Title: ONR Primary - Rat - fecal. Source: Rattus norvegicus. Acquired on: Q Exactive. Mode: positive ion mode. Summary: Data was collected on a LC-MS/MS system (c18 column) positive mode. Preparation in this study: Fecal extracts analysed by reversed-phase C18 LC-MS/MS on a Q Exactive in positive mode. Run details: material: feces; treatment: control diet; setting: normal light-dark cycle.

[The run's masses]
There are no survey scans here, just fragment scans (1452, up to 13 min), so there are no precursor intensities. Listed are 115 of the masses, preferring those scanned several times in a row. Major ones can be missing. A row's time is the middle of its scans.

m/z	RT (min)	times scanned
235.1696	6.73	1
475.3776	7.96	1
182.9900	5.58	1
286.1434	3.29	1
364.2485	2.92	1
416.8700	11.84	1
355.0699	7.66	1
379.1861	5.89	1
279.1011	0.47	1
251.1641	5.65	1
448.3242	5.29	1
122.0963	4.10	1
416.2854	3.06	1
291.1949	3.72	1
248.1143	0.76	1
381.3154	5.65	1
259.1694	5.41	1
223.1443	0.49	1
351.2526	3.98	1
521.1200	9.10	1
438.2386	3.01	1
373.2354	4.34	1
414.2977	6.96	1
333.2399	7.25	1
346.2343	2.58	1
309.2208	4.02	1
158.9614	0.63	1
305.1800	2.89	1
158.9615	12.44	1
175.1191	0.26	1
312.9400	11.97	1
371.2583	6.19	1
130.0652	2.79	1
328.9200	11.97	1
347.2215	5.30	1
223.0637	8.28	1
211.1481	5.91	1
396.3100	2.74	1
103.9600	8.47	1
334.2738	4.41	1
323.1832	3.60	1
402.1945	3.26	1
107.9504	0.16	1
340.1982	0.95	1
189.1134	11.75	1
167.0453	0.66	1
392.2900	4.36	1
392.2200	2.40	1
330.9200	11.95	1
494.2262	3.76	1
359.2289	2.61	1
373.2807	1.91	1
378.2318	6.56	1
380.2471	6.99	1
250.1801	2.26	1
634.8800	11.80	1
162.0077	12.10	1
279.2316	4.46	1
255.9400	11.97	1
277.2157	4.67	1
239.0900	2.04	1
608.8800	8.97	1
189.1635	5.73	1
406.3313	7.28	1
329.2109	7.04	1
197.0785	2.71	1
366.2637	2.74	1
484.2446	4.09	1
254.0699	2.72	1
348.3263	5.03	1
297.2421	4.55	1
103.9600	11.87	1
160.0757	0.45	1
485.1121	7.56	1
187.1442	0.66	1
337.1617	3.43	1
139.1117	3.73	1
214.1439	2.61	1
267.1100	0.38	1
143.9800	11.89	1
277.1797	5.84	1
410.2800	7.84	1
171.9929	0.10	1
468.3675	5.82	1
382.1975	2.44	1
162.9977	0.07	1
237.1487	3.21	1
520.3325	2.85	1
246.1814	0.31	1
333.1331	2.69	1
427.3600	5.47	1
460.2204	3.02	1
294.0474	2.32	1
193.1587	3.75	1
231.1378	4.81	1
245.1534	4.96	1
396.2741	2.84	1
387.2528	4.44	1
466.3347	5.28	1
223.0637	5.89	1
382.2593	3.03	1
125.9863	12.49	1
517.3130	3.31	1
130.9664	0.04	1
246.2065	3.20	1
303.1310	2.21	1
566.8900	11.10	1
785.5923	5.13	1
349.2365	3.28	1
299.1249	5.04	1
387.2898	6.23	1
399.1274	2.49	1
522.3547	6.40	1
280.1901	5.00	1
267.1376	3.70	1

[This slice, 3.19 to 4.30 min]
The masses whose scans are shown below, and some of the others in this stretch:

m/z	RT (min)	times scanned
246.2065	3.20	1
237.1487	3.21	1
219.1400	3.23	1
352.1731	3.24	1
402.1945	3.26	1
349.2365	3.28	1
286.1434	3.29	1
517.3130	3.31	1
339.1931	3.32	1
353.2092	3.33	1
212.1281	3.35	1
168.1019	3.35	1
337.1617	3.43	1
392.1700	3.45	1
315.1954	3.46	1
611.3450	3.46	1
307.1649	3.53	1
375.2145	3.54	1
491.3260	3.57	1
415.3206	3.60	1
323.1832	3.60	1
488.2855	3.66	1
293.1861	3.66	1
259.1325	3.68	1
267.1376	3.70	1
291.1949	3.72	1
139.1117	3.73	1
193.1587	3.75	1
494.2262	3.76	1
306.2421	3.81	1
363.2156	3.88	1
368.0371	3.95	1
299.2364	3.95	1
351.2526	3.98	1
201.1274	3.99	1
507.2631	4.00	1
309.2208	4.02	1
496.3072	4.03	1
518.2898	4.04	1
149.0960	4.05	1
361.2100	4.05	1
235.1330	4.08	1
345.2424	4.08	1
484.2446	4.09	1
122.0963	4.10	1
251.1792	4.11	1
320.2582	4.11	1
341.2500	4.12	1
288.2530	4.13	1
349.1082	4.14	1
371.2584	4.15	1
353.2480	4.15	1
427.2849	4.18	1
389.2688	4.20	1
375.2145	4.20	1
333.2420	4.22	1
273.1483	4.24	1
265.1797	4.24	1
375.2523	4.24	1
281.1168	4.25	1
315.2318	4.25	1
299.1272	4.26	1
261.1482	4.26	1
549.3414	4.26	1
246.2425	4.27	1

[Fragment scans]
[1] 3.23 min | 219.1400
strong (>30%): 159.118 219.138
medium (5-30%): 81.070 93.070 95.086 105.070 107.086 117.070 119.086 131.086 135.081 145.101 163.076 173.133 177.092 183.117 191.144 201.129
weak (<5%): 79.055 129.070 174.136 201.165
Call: Losses from the precursor: H2O to 201.129. By mass alone: 173.133 C13H17+, 159.118 C12H15+, 135.081 C9H11O+, 131.086 C10H11+, 129.070 C10H9+, 119.086 C9H11+, 117.070 C9H9+, 107.086 C8H11+, 105.070 C8H9+, 95.086 C7H11+, 93.070 C7H9+, 81.070 C6H9+, 79.055 C6H7+. No confident formula. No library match.

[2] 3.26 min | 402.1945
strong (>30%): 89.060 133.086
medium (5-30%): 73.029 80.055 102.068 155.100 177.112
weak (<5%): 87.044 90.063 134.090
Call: By mass alone: 89.060 C4H9O2+, 73.029 C3H5O2+. Commonly read as 89.060 (polyethylene glycol unit), though other structures fit. Tentative formulas, best first: C19H32NO6S+ 0.23. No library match.

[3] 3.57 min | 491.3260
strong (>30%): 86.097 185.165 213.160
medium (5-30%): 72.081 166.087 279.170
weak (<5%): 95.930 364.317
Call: By mass alone: 86.097 C5H12N+, 72.081 C4H10N+. Commonly read as 86.097 (leucine or isoleucine immonium), though other structures fit. Tentative formulas, best first: C31H43N2O3+ 0.44. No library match.

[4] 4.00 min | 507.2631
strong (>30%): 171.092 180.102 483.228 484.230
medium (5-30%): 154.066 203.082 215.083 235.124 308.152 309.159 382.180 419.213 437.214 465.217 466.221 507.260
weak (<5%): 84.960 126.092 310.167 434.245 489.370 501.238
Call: Ion formula probably C28H35N4O5+.
Peaks: 507.260: C28H35N4O5+ precursor; 466.221: C25H30N4O5+•; 382.180: C26H24NO2+; 309.159: C19H21N2O2+; 308.152: C19H20N2O2+•; 235.124: C16H15N2+; 215.083: C12H11N2O2+; 203.082: C11H11N2O2+; 180.102: C10H14NO2+; 171.092: C11H11N2+; 154.066: C11H8N+; 126.092: C7H12NO+

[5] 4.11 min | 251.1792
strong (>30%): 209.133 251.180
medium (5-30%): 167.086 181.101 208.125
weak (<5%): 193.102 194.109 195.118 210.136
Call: Composition C19H23+; not identified further.
Peaks: 251.180: C19H23+ precursor; 209.133: C16H17+; 193.102: C15H13+; 181.101: C14H13+; 167.086: C13H11+

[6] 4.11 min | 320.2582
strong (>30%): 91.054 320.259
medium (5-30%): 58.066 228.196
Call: Ion C20H34NO2+, likely [M]+ of C20H34NO2; structure open.
Candidates for C20H34NO2 [M]+, with the chance of each: C[N+](C)(CCCCCCCCCCC(=O)O)Cc1ccccc1 (in silico), p=0.17; not listed, p=0.83
Peaks: 320.259: C20H34NO2+ precursor; 228.196: C13H26NO2+; 91.054: C7H7+; 58.066: C3H8N+

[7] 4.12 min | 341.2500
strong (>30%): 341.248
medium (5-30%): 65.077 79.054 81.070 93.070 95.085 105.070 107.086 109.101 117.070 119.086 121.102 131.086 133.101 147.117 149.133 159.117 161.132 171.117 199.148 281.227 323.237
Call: By mass alone: 149.133 C11H17+, 133.101 C10H13+, 131.086 C10H11+, 121.102 C9H13+, 119.086 C9H11+, 117.070 C9H9+, 109.101 C8H13+, 107.086 C8H11+, 105.070 C8H9+, 95.085 C7H11+, 93.070 C7H9+, 81.070 C6H9+, 79.054 C6H7+. No confident formula. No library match. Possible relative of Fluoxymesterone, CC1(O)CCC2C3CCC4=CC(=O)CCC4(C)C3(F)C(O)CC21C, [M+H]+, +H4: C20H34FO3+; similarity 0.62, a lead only.

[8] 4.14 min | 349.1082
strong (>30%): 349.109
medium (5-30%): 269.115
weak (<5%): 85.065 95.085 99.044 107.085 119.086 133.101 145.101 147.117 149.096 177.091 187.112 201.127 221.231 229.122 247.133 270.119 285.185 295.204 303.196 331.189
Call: Ion C16H22NaO5S+, likely [M+Na]+ of C16H22O5S; structure open.
Peaks: 349.109: C16H22NaO5S+ precursor; 269.115: C15H18NaO3+; 247.133: C15H19O3+; 201.127: C14H17O+; 187.112: C13H15O+; 177.091: C11H13O2+; 147.117: C11H15+; 133.101: C10H13+; 99.044: C5H7O2+; 95.085: C7H11+

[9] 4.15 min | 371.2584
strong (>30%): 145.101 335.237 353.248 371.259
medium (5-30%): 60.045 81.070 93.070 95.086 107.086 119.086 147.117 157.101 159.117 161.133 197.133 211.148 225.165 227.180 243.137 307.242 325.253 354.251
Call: Composition C24H35O3+; not identified further. Likely class: Steroids and steroid derivatives.
Peaks: 371.259: C24H35O3+ precursor; 353.248: C24H33O2+; 335.237: C24H31O+; 325.253: C23H33O+; 307.242: C23H31+; 243.137: C16H19O2+; 227.180: C17H23+; 225.165: C17H21+; 211.148: C16H19+; 197.133: C15H17+; 161.133: C12H17+; 159.117: C12H15+; 157.101: C12H13+; 147.117: C11H15+; 145.101: C11H13+; 119.086: C9H11+; 107.086: C8H11+; 95.086: C7H11+; 93.070: C7H9+; 81.070: C6H9+

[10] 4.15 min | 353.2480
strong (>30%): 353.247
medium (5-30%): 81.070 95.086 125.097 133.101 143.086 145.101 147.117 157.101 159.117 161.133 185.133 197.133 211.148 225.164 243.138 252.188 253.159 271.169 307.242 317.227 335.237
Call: Composition C24H33O2+; not identified further. Likely class: Steroids and steroid derivatives. May be an in-source fragment.
Peaks: 353.247: C24H33O2+ precursor; 335.237: C24H31O+; 317.227: C24H29+; 307.242: C23H31+; 271.169: C18H23O2+; 253.159: C18H21O+; 252.188: C19H24+•; 243.138: C16H19O2+; 225.164: C17H21+; 211.148: C16H19+; 197.133: C15H17+; 185.133: C14H17+; 161.133: C12H17+; 159.117: C12H15+; 157.101: C12H13+; 147.117: C11H15+; 145.101: C11H13+; 143.086: C11H11+; 133.101: C10H13+; 125.097: C8H13O+; 95.086: C7H11+; 81.070: C6H9+

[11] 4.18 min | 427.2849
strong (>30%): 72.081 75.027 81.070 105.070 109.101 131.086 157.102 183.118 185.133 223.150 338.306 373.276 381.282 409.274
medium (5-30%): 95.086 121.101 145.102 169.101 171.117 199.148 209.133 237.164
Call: Composition C27H39O4+; not identified further.
Peaks: 409.274: C27H37O3+; 373.276: C24H37O3+; 237.164: C18H21+; 209.133: C16H17+; 199.148: C15H19+; 185.133: C14H17+; 183.118: C14H15+; 171.117: C13H15+; 169.101: C13H13+; 157.102: C12H13+; 145.102: C11H13+; 131.086: C10H11+; 121.101: C9H13+; 109.101: C8H13+; 105.070: C8H9+; 95.086: C7H11+; 81.070: C6H9+

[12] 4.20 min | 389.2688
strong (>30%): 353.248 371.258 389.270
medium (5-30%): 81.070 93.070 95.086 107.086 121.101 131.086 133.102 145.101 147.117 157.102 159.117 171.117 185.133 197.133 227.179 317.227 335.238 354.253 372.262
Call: Composition C24H37O4+; not identified further. Likely class: Steroids and steroid derivatives.
Peaks: 389.270: C24H37O4+ precursor; 371.258: C24H35O3+; 353.248: C24H33O2+; 335.238: C24H31O+; 317.227: C24H29+; 227.179: C17H23+; 197.133: C15H17+; 185.133: C14H17+; 171.117: C13H15+; 159.117: C12H15+; 157.102: C12H13+; 147.117: C11H15+; 145.101: C11H13+; 133.102: C10H13+; 131.086: C10H11+; 121.101: C9H13+; 107.086: C8H11+; 95.086: C7H11+; 93.070: C7H9+; 81.070: C6H9+

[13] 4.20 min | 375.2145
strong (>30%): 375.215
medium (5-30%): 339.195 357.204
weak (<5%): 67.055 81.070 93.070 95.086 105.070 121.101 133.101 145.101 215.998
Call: Ion C20H32NaO5+, likely [M+Na]+ of C20H32O5; structure open.
Candidates for C20H32O5 [M+Na]+, with the chance of each: PGI2, CCCCCC(O)C=CC1C(O)CC2OC(=CCCCC(=O)O)CC21, p=0.25; 15-keto Prostaglandin E1, CCCCCC(=O)C=CC1C(O)CC(=O)C1CCCCCCC(=O)O, p=0.21; Prostaglandin H2, CCCCCC(O)C=CC1C2CC(OO2)C1CC=CCCCC(=O)O, p=0.04; not listed, p=0.50
Peaks: 375.215: C20H32NaO5+ precursor; 357.204: C20H30NaO4+; 145.101: C11H13+; 133.101: C10H13+; 121.101: C9H13+; 105.070: C8H9+; 95.086: C7H11+; 93.070: C7H9+; 81.070: C6H9+; 67.055: C5H7+

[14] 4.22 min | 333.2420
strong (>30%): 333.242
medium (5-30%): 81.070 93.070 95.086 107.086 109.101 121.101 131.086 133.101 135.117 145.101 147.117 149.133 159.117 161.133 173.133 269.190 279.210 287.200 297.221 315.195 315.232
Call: Formula C21H32O3, ion [M+H]+. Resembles Alfaxalone (CC(=O)C1CCC2C3CCC4CC(O)CCC4(C)C3C(=O)CC12C) but not peak for peak; possibly an isomer.
Peaks: 333.242: C21H33O3+ precursor; 315.232: C21H31O2+; 297.221: C21H29O+; 279.210: C21H27+; 173.133: C13H17+; 159.117: C12H15+; 149.133: C11H17+; 147.117: C11H15+; 145.101: C11H13+; 135.117: C10H15+; 133.101: C10H13+; 131.086: C10H11+; 121.101: C9H13+; 109.101: C8H13+; 107.086: C8H11+; 95.086: C7H11+; 93.070: C7H9+; 81.070: C6H9+

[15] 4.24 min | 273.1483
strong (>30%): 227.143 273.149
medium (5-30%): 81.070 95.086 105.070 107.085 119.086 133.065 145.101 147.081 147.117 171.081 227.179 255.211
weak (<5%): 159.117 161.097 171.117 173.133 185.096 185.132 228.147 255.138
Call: Ion C17H21O3+, likely [M+H]+ of C17H20O3; structure open.
Candidates for C17H20O3 [M+H]+, with the chance of each: CC1(C(=O)O)CCCC2(C)c3ccccc3C(=O)CC12, p=0.12; CC12CCC3c4ccc(O)cc4CCC3C1COC2=O, p=0.11; not listed, p=0.77
Peaks: 273.149: C17H21O3+ precursor; 255.138: C17H19O2+; 227.143: C16H19O+; 185.132: C14H17+; 185.096: C13H13O+; 173.133: C13H17+; 171.117: C13H15+; 171.081: C12H11O+; 161.097: C11H13O+; 159.117: C12H15+; 147.117: C11H15+; 147.081: C10H11O+; 145.101: C11H13+; 133.065: C9H9O+; 119.086: C9H11+; 107.085: C8H11+; 105.070: C8H9+; 95.086: C7H11+; 81.070: C6H9+

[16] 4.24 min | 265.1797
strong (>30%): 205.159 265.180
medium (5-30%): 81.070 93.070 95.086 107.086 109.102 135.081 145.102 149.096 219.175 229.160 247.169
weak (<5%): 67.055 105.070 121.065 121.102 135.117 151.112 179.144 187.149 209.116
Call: Composition C16H25O3+; not identified further.
Peaks: 265.180: C16H25O3+ precursor; 247.169: C16H23O2+; 229.160: C16H21O+; 219.175: C15H23O+; 205.159: C14H21O+; 187.149: C14H19+; 179.144: C12H19O+; 151.112: C10H15O+; 149.096: C10H13O+; 145.102: C11H13+; 135.117: C10H15+; 135.081: C9H11O+; 121.102: C9H13+; 121.065: C8H9O+; 109.102: C8H13+; 107.086: C8H11+; 105.070: C8H9+; 95.086: C7H11+; 93.070: C7H9+; 81.070: C6H9+; 67.055: C5H7+

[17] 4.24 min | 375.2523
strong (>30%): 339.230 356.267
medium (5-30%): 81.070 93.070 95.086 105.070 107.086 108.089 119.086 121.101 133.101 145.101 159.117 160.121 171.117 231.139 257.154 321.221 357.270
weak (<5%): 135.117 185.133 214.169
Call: Ion formula probably C23H35O4+. A better scan would help confirm this.

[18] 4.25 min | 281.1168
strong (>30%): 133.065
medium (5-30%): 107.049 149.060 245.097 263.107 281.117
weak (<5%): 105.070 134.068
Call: Composition C18H17O3+; not identified further.
Peaks: 281.117: C18H17O3+ precursor; 263.107: C18H15O2+; 245.097: C18H13O+; 149.060: C9H9O2+; 133.065: C9H9O+; 107.049: C7H7O+

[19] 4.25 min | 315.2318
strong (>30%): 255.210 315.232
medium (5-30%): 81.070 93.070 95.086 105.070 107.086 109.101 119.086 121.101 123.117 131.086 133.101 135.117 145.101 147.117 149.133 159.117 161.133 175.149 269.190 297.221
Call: Comes out with scan 14, and together they fit one molecule, C21H32O3, as [M+H]+ there and [M+H-H2O]+ here. That would make the ion C21H31O2+.
Peaks: 315.232: C21H31O2+ precursor; 297.221: C21H29O+; 269.190: C19H25O+; 255.210: C19H27+; 175.149: C13H19+; 161.133: C12H17+; 159.117: C12H15+; 149.133: C11H17+; 147.117: C11H15+; 145.101: C11H13+; 135.117: C10H15+; 133.101: C10H13+; 131.086: C10H11+; 123.117: C9H15+; 121.101: C9H13+; 119.086: C9H11+; 109.101: C8H13+; 107.086: C8H11+; 105.070: C8H9+; 95.086: C7H11+; 93.070: C7H9+; 81.070: C6H9+

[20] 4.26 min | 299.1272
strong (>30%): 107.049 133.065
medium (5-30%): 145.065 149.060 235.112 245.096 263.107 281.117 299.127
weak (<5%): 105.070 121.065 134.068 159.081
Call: [M+H]+, C18H18O4, O=C1OCC(Cc2cccc(O)c2)C1Cc1cccc(O)c1, Enterolactone [level 2]. (Lignans, neolignans and related compounds / Furanoid lignans).
Peaks: 299.127: C18H19O4+ precursor; 281.117: C18H17O3+; 263.107: C18H15O2+; 245.096: C18H13O+; 235.112: C17H15O+; 159.081: C11H11O+; 149.060: C9H9O2+; 145.065: C10H9O+; 133.065: C9H9O+; 121.065: C8H9O+; 107.049: C7H7O+ from *Cc1cccc(O)c1; 105.070: C8H9+

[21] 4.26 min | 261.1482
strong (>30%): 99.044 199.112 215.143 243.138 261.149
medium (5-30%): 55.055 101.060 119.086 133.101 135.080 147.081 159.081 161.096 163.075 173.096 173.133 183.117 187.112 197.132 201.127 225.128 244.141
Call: Ion C16H21O3+, likely [M+H]+ of C16H20O3; structure open.
Candidates, with the chance of each: CC(O)C=CC1C=CC(=O)C1=CCCCCCC(=O)O as [M+H-H2O]+, p=0.05; CC=CCC1C=CC(=O)C1=CCC1CCCC(=O)O1 as [M+H]+, p=0.05; not listed, p=0.90
Peaks: 261.149: C16H21O3+ precursor; 243.138: C16H19O2+; 225.128: C16H17O+; 215.143: C15H19O+; 201.127: C14H17O+; 199.112: C14H15O+; 197.132: C15H17+; 187.112: C13H15O+; 183.117: C14H15+; 173.133: C13H17+; 173.096: C12H13O+; 163.075: C10H11O2+; 161.096: C11H13O+; 159.081: C11H11O+; 147.081: C10H11O+; 135.080: C9H11O+; 133.101: C10H13+; 119.086: C9H11+; 101.060: C5H9O2+; 99.044: C5H7O2+; 55.055: C4H7+

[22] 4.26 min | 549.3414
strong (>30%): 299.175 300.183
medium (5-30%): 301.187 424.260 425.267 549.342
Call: Ion formula probably C32H45N4O4+. A better scan would help confirm this.
Peaks: 549.342: C32H45N4O4+ precursor; 424.260: C25H34N3O3+; 300.183: C18H24N2O2+•; 299.175: C18H23N2O2+

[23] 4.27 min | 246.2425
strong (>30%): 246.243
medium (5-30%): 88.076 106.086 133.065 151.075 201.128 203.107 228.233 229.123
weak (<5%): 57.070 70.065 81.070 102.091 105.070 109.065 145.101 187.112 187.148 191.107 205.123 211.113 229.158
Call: Composition C14H32NO2+; not identified further.

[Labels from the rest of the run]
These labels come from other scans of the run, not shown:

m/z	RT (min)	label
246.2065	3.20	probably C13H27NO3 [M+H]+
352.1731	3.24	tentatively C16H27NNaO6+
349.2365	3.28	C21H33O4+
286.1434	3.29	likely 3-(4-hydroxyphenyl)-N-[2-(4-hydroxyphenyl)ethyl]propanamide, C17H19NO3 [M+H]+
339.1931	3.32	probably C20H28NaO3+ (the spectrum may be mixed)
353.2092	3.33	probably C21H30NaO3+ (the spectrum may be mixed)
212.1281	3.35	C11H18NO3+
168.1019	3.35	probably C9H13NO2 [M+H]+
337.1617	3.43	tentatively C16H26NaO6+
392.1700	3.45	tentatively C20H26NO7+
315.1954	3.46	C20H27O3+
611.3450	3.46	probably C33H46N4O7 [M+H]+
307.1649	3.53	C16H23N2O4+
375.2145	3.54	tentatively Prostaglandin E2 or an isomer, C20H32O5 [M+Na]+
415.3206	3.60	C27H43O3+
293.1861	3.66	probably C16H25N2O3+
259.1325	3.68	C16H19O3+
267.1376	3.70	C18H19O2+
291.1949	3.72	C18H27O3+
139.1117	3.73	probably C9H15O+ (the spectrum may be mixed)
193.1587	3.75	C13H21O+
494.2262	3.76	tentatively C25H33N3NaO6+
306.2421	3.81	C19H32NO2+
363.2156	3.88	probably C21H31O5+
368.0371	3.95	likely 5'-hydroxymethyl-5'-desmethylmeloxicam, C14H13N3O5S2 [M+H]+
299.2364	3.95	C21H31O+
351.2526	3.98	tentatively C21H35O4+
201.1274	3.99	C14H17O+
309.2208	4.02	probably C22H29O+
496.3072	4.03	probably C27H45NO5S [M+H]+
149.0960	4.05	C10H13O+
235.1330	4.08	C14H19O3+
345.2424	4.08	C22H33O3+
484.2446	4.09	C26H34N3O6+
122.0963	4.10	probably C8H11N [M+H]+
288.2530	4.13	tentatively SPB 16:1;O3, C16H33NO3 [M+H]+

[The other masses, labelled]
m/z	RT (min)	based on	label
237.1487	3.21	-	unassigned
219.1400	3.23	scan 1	unassigned
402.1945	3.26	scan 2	unassigned
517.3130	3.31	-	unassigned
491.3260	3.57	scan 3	unassigned
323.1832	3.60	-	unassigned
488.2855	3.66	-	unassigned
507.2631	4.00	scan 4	tentatively C28H35N4O5+
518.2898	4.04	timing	probably [M+Na]+ of the molecule that gives 496.3072 (C27H45NO5S)
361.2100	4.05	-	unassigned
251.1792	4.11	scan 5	C19H23+
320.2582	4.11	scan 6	probably C20H34NO2 [M]+
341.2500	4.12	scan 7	unassigned
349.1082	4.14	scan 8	probably C16H22O5S [M+Na]+
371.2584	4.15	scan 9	C24H35O3+
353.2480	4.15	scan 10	C24H33O2+
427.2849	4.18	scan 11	C27H39O4+
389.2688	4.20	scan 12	C24H37O4+
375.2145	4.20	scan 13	probably C20H32O5 [M+Na]+
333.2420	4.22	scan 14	tentatively Alfaxalone or an isomer, C21H32O3 [M+H]+
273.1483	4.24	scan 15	probably C17H20O3 [M+H]+
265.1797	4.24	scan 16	C16H25O3+
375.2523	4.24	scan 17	tentatively C23H35O4+
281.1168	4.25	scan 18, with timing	probably [M+H-H2O]+ of the molecule that gives 299.1272 (putatively Enterolactone)
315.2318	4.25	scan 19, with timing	probably [M+H-H2O]+ of the molecule that gives 333.2420 (tentatively Alfaxalone or an isomer)
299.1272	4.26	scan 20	putatively Enterolactone, C18H18O4 [M+H]+
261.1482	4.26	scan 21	probably C16H20O3 [M+H]+
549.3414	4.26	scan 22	tentatively C32H45N4O4+
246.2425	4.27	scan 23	probably C14H32NO2+

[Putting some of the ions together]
- At 4.03 min, 2 masses probably come from one molecule, C27H45NO5S: 496.3072 [M+H]+ and 518.2898 [M+Na]+.
- At 4.22 min, 2 masses probably come from one molecule, tentatively Alfaxalone or an isomer (C21H32O3): 333.2420 [M+H]+ and 315.2318 [M+H-H2O]+.
- At 4.26 min, 2 masses probably come from one molecule, putatively Enterolactone (C18H18O4): 299.1272 [M+H]+ and 281.1168 [M+H-H2O]+.